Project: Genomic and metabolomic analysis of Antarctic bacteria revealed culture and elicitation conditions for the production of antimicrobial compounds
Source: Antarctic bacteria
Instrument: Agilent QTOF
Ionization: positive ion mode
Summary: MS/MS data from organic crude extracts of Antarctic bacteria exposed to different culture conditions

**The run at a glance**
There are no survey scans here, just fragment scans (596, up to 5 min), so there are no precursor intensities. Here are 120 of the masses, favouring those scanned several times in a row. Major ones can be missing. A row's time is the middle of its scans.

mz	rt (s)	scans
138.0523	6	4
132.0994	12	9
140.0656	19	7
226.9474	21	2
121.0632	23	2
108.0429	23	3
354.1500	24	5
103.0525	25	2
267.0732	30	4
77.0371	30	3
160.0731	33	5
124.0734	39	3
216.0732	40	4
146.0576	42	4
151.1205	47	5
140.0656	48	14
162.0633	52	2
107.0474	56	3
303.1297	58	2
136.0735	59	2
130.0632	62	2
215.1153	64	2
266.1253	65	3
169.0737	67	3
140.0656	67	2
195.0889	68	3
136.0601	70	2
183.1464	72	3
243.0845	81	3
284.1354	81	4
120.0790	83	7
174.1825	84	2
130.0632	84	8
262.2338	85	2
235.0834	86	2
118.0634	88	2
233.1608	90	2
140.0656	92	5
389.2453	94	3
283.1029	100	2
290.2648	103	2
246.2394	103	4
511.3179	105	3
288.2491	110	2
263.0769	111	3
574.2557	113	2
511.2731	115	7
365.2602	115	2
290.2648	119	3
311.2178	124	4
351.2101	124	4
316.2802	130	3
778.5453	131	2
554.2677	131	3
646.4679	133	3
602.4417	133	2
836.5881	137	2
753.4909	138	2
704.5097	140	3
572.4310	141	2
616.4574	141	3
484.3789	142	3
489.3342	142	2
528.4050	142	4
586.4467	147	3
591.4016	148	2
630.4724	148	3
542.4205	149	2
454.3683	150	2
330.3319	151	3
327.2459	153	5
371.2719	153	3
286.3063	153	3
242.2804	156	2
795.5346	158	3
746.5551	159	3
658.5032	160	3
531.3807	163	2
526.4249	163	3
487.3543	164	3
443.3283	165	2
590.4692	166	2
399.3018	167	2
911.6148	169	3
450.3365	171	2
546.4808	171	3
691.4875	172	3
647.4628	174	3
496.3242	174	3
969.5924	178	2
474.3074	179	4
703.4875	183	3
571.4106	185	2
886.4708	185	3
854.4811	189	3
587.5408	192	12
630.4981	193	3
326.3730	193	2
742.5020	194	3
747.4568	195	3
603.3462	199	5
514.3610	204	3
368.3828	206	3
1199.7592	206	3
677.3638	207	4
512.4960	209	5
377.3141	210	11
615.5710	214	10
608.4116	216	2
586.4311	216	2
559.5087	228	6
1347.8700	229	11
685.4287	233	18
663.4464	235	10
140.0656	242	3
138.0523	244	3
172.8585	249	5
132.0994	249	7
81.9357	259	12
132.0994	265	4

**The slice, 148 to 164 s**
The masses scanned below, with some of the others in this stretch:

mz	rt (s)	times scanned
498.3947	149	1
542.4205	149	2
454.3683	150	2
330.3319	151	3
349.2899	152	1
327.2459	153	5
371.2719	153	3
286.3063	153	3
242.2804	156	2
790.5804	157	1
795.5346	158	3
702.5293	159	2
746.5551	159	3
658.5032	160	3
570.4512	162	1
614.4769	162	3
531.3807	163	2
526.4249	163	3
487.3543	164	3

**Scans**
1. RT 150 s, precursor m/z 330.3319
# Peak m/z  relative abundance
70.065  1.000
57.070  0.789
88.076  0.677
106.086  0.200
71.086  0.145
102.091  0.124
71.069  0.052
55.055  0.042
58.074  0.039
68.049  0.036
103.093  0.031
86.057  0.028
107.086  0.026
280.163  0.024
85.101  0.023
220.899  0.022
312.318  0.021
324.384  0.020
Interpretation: [M+H]+ of C20H43NO2; a weak lead is 2-[hexadecyl(2-hydroxyethyl)amino]ethanol, CCCCCCCCCCCCCCCCN(CCO)CCO or something close to it. (p = 0.54).
Peak assignments:
  55.055 C4H7+
  57.070 C4H9+
  70.065 C4H8N+
  71.086 C5H11+
  88.076 C4H10NO+
  102.091 C5H12NO+
  106.086 C4H12NO2+

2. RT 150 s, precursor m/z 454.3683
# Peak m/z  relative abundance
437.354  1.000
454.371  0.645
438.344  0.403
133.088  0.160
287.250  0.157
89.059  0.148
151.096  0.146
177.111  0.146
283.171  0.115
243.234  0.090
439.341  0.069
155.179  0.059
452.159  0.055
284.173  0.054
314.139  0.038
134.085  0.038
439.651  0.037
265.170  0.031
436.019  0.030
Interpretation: The ion is C23H52NO7+. This scan alone may not settle the call.

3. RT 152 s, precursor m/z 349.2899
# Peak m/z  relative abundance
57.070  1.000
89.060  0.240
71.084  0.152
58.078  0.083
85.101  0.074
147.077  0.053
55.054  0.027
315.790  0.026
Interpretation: [M+H]+ of C19H40O5; a weak lead is 2-[2-[2-(2-undecoxyethoxy)ethoxy]ethoxy]ethanol, CCCCCCCCCCCOCCOCCOCCOCCO or something close to it. (p = 0.55). Class: Organooxygen compounds.
Peak assignments:
  57.070 C4H9+
  71.084 C5H11+
  85.101 C6H13+

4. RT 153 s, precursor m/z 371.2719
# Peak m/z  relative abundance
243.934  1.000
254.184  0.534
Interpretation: Comes out with scan 3, and the two masses fit one molecule, C19H40O5, as [M+H]+ there and [M+Na]+ here. The ion is then C19H40NaO5+.

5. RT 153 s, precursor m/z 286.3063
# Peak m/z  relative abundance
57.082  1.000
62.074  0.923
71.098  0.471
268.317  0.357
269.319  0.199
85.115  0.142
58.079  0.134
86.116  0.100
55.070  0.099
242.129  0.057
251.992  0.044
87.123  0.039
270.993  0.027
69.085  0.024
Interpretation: Best ion formula, uncertain: C18H40NO+. This scan alone may not settle the call.

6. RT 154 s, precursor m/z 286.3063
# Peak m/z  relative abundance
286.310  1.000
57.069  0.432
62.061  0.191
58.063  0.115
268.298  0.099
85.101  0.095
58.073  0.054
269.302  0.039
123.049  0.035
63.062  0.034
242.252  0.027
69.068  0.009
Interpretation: Ion C18H40NO+, likely [M+H]+ of C18H39NO; structure open. (p = 0.71).
Peak assignments:
  57.069 C4H9+
  62.061 C2H8NO+
  85.101 C6H13+
  268.298 C18H38N+
  286.310 precursor

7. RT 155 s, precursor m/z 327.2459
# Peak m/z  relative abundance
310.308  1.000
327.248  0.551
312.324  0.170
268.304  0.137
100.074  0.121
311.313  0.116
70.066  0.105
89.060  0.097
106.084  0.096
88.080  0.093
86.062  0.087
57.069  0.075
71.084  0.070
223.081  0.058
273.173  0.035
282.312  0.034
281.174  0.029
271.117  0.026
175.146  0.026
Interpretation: By mass alone: 89.060 C4H9O2+, 71.084 C5H11+, 70.066 C4H8N+, 57.069 C4H9+.

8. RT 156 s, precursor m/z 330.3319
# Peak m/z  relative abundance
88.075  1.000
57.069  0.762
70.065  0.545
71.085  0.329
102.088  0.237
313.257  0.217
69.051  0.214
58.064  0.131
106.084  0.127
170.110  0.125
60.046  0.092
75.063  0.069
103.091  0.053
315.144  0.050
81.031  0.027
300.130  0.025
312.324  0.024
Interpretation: [M+H]+ of C20H43NO2; a weak lead is 2-[hexadecyl(2-hydroxyethyl)amino]ethanol, CCCCCCCCCCCCCCCCN(CCO)CCO or something close to it. (p = 0.52).
Peak assignments:
  57.069 C4H9+
  58.064 C3H8N+
  70.065 C4H8N+
  71.085 C5H11+
  88.075 C4H10NO+

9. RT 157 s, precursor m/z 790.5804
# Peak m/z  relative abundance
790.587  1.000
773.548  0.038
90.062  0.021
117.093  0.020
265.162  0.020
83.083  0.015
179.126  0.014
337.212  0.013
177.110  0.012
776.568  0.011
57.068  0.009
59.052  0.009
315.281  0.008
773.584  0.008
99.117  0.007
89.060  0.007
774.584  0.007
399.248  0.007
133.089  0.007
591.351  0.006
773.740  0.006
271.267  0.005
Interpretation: Best ion formula, uncertain: C39H84NO14+. This scan alone may not settle the call.

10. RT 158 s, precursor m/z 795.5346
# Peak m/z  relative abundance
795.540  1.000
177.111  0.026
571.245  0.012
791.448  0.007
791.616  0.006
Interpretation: Ion C39H80NaO14+, likely [M+Na]+ of C39H80O14; structure open. (p = 0.76). Class: Organooxygen compounds. This ion alone may not settle the call.
Peak assignments:
  177.111 C8H17O4+
  795.540 precursor

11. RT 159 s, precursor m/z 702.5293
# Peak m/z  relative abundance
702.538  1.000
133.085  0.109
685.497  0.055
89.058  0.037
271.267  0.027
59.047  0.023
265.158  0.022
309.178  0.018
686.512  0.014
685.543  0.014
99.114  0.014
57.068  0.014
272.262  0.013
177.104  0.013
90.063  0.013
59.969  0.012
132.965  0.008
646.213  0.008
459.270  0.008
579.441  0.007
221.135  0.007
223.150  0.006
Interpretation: The ion is C35H76NO12+. This scan alone may not settle the call.

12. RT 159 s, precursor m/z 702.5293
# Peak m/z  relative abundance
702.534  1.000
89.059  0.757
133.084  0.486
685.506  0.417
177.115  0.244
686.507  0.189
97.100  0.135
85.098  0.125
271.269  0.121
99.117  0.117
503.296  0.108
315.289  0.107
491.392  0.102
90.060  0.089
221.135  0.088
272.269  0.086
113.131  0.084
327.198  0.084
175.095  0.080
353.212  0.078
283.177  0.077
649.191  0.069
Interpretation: The ion is C35H76NO12+. (p = 0.98). Class: Organooxygen compounds.
Peak assignments:
  89.059 C4H9O2+
  97.100 C7H13+
  99.117 C7H15+
  113.131 C8H17+
  133.084 C6H13O3+
  175.095 C8H15O4+
  315.289 C19H39O3+
  353.212 C23H29O3+
  685.506 C35H73O12+
  702.534 precursor

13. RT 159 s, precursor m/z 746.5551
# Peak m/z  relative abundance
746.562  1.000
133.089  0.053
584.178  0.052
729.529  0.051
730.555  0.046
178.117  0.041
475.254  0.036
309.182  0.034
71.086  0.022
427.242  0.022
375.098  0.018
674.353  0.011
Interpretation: Best ion formula, uncertain: C37H80NO13+. This scan alone may not settle the call.

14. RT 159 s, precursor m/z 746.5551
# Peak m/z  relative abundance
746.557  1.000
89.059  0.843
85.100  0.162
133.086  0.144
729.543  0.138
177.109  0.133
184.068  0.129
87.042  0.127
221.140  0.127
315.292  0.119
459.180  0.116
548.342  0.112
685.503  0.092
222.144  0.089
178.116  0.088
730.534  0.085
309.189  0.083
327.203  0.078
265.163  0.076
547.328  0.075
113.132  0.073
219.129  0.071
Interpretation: Ion C37H80NO13+, likely [M+NH4]+ of C37H76O13; structure open. (p = 0.83). Class: Organooxygen compounds. This scan alone may not settle the call.
Ranked candidates for C37H76O13 [M+NH4]+:
  CCCCCCCCCCCCCOCCOCCOCCOCCOCCOCCOCCOCCOCCOCCOCCOCCO (0.27)
  CC(C)CCCCCCCCCCOCCOCCOCCOCCOCCOCCOCCOCCOCCOCCOCCOCCO (0.05)
  something else (0.68)
Peak assignments:
  85.100 C6H13+
  89.059 C4H9O2+
  113.132 C8H17+
  133.086 C6H13O3+
  265.163 C12H25O6+
  309.189 C14H29O7+
  547.328 C24H51O13+
  685.503 C35H73O12+
  730.534 C36H76NO13+
  746.557 precursor

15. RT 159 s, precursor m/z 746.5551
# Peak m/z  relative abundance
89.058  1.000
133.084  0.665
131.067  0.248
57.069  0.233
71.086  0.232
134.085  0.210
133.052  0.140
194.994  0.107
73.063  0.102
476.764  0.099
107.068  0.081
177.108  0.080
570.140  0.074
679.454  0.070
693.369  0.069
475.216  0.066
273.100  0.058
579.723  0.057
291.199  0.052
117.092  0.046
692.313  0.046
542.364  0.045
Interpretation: Ion C37H80NO13+, likely [M+NH4]+ of C37H76O13; structure open. (p = 0.85). Class: Organooxygen compounds. This scan alone may not settle the call.
Ranked candidates for C37H76O13 [M+NH4]+:
  CCCCCCCCCCCCCOCCOCCOCCOCCOCCOCCOCCOCCOCCOCCOCCOCCO (0.27)
  CC(C)CCCCCCCCCCOCCOCCOCCOCCOCCOCCOCCOCCOCCOCCOCCOCCO (0.05)
  something else (0.68)
Peak assignments:
  57.069 C4H9+
  71.086 C5H11+
  89.058 C4H9O2+
  117.092 C6H13O2+
  133.084 C6H13O3+

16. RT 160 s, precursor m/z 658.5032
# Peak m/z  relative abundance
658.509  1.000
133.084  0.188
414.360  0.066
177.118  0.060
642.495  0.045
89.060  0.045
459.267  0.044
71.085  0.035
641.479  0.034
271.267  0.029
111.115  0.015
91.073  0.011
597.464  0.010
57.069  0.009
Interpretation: Ion C33H72NO11+, likely [M+NH4]+ of C33H68O11; structure open. This scan alone may not settle the call. (p = 0.73).
Ranked candidates for C33H68O11 [M+NH4]+:
  C13-Alcohol-10-ethoxylate, CCCCCCCCCCCCCOCCOCCOCCOCCOCCOCCOCCOCCOCCOCCO (0.31)
  CCCCCCCCCCCCOCCOCCCOCCOCCOCCOCCOCCOCCOCCOCCO (0.03)
  CC(C)CCCCCCCCCCOCCOCCOCCOCCOCCOCCOCCOCCOCCOCCO (0.03)
  CCCCCCCOCCOCCOCCOCCOCCOCCOCCOCCOCCOCCOCCCCCC (0.03)
  something else (0.60)
Peak assignments:
  57.069 C4H9+
  71.085 C5H11+
  89.060 C4H9O2+
  91.073 C4H11O2+
  111.115 C8H15+
  133.084 C6H13O3+
  641.479 C33H69O11+
  658.509 precursor

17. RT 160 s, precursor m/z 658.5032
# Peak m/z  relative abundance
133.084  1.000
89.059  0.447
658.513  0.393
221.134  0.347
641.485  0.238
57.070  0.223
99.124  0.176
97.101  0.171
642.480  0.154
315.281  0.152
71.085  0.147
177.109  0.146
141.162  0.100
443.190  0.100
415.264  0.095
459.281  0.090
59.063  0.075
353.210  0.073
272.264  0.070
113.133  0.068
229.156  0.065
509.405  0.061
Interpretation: Best ion formula, uncertain: C33H72NO11+.

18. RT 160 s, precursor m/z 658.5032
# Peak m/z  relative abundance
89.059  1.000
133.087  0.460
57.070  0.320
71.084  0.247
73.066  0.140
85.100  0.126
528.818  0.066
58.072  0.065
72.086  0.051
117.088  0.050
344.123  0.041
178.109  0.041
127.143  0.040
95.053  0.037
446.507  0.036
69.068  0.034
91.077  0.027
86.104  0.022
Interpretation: [M+NH4]+ of C33H68O11; a weak lead is C13-Alcohol-10-ethoxylate, CCCCCCCCCCCCCOCCOCCOCCOCCOCCOCCOCCOCCOCCOCCO or something close to it. (p = 0.52). Class: Organooxygen compounds.
Ranked candidates for C33H68O11 [M+NH4]+:
  C13-Alcohol-10-ethoxylate, CCCCCCCCCCCCCOCCOCCOCCOCCOCCOCCOCCOCCOCCOCCO (0.38)
  CC(C)CCCCCCCCCCOCCOCCOCCOCCOCCOCCOCCOCCOCCOCCO (0.04)
  something else (0.58)
Peak assignments:
  57.070 C4H9+
  71.084 C5H11+
  73.066 C4H9O+
  85.100 C6H13+
  89.059 C4H9O2+
  133.087 C6H13O3+

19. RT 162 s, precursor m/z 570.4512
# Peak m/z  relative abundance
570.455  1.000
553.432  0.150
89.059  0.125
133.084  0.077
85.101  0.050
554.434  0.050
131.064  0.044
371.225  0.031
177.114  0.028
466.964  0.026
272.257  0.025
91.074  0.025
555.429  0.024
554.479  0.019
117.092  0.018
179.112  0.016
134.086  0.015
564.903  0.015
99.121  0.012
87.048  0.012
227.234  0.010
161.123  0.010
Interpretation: Best ion formula, uncertain: C29H64NO9+. This scan alone may not settle the call. (p = 0.73).
Ranked candidates for C29H60O9 [M+NH4]+:
  CCCCCCCCCCCCCOCCOCCOCCOCCOCCOCCOCCOCCO (0.19)
  something else (0.81)
Peak assignments:
  85.101 C6H13+
  89.059 C4H9O2+
  91.074 C4H11O2+
  117.092 C6H13O2+
  227.234 C15H31O+
  272.257 C16H34NO2+
  371.225 C16H35O9+
  553.432 C29H61O9+
  570.455 precursor

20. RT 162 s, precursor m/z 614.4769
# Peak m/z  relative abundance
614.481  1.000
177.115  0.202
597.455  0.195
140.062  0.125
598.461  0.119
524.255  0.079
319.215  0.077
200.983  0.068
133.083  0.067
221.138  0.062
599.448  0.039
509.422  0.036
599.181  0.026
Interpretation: Best ion formula, uncertain: C31H68NO10+. (p = 0.81). Class: Organooxygen compounds. This scan alone may not settle the call.
Peak assignments:
  221.138 C10H21O5+
  597.455 C31H65O10+
  614.481 precursor

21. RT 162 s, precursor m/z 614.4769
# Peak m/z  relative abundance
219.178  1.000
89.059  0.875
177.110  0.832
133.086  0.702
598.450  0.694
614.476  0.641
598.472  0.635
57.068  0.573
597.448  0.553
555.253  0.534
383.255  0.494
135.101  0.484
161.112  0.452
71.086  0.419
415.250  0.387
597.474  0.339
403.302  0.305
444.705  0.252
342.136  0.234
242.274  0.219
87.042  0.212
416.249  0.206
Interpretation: Best ion formula, uncertain: C31H68NO10+. (p = 0.58).
Peak assignments:
  57.068 C4H9+
  71.086 C5H11+
  87.042 C4H7O2+
  89.059 C4H9O2+
  133.086 C6H13O3+
  135.101 C6H15O3+
  177.110 C8H17O4+
  415.250 C18H39O10+
  416.249 C17H38NO10+
  598.450 C30H64NO10+
  614.476 precursor

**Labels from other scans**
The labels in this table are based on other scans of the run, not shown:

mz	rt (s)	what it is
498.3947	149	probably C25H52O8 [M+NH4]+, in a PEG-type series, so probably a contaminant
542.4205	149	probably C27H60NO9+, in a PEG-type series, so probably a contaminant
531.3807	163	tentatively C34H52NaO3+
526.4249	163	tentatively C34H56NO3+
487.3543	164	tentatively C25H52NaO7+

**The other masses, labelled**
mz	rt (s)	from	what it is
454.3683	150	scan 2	probably C23H52NO7+, in a PEG-type series, so probably a contaminant
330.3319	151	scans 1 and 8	tentatively 2-[hexadecyl(2-hydroxyethyl)amino]ethanol or an isomer, C20H43NO2 [M+H]+, usually a lab contaminant
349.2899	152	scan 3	tentatively 2-[2-[2-(2-undecoxyethoxy)ethoxy]ethoxy]ethanol or an isomer, C19H40O5 [M+H]+, usually a lab contaminant
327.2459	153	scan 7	no label
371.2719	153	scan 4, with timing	probably [M+Na]+ of the molecule that gives 349.2899 (C19H40O5), usually a lab contaminant
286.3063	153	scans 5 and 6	probably C18H39NO [M+H]+
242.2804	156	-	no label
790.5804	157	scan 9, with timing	probably [M+NH4]+ of the molecule that gives 795.5346 (C39H80O14)
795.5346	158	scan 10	probably C39H80O14 [M+Na]+
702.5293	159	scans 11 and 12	probably C35H76NO12+
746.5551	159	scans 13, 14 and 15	probably C37H76O13 [M+NH4]+
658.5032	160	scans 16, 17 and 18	tentatively C13-Alcohol-10-ethoxylate or an isomer, C33H68O11 [M+NH4]+, usually a lab contaminant
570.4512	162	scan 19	tentatively C29H64NO9+
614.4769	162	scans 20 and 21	tentatively C31H68NO10+

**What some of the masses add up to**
- At 152 s, 2 masses probably come from one molecule, tentatively 2-[2-[2-(2-undecoxyethoxy)ethoxy]ethoxy]ethanol or an isomer (C19H40O5), usually a lab contaminant: 349.2899 [M+H]+ and 371.2719 [M+Na]+.
- At 158 s, 2 masses probably come from one molecule, C39H80O14: 795.5346 [M+Na]+ and 790.5804 [M+NH4]+.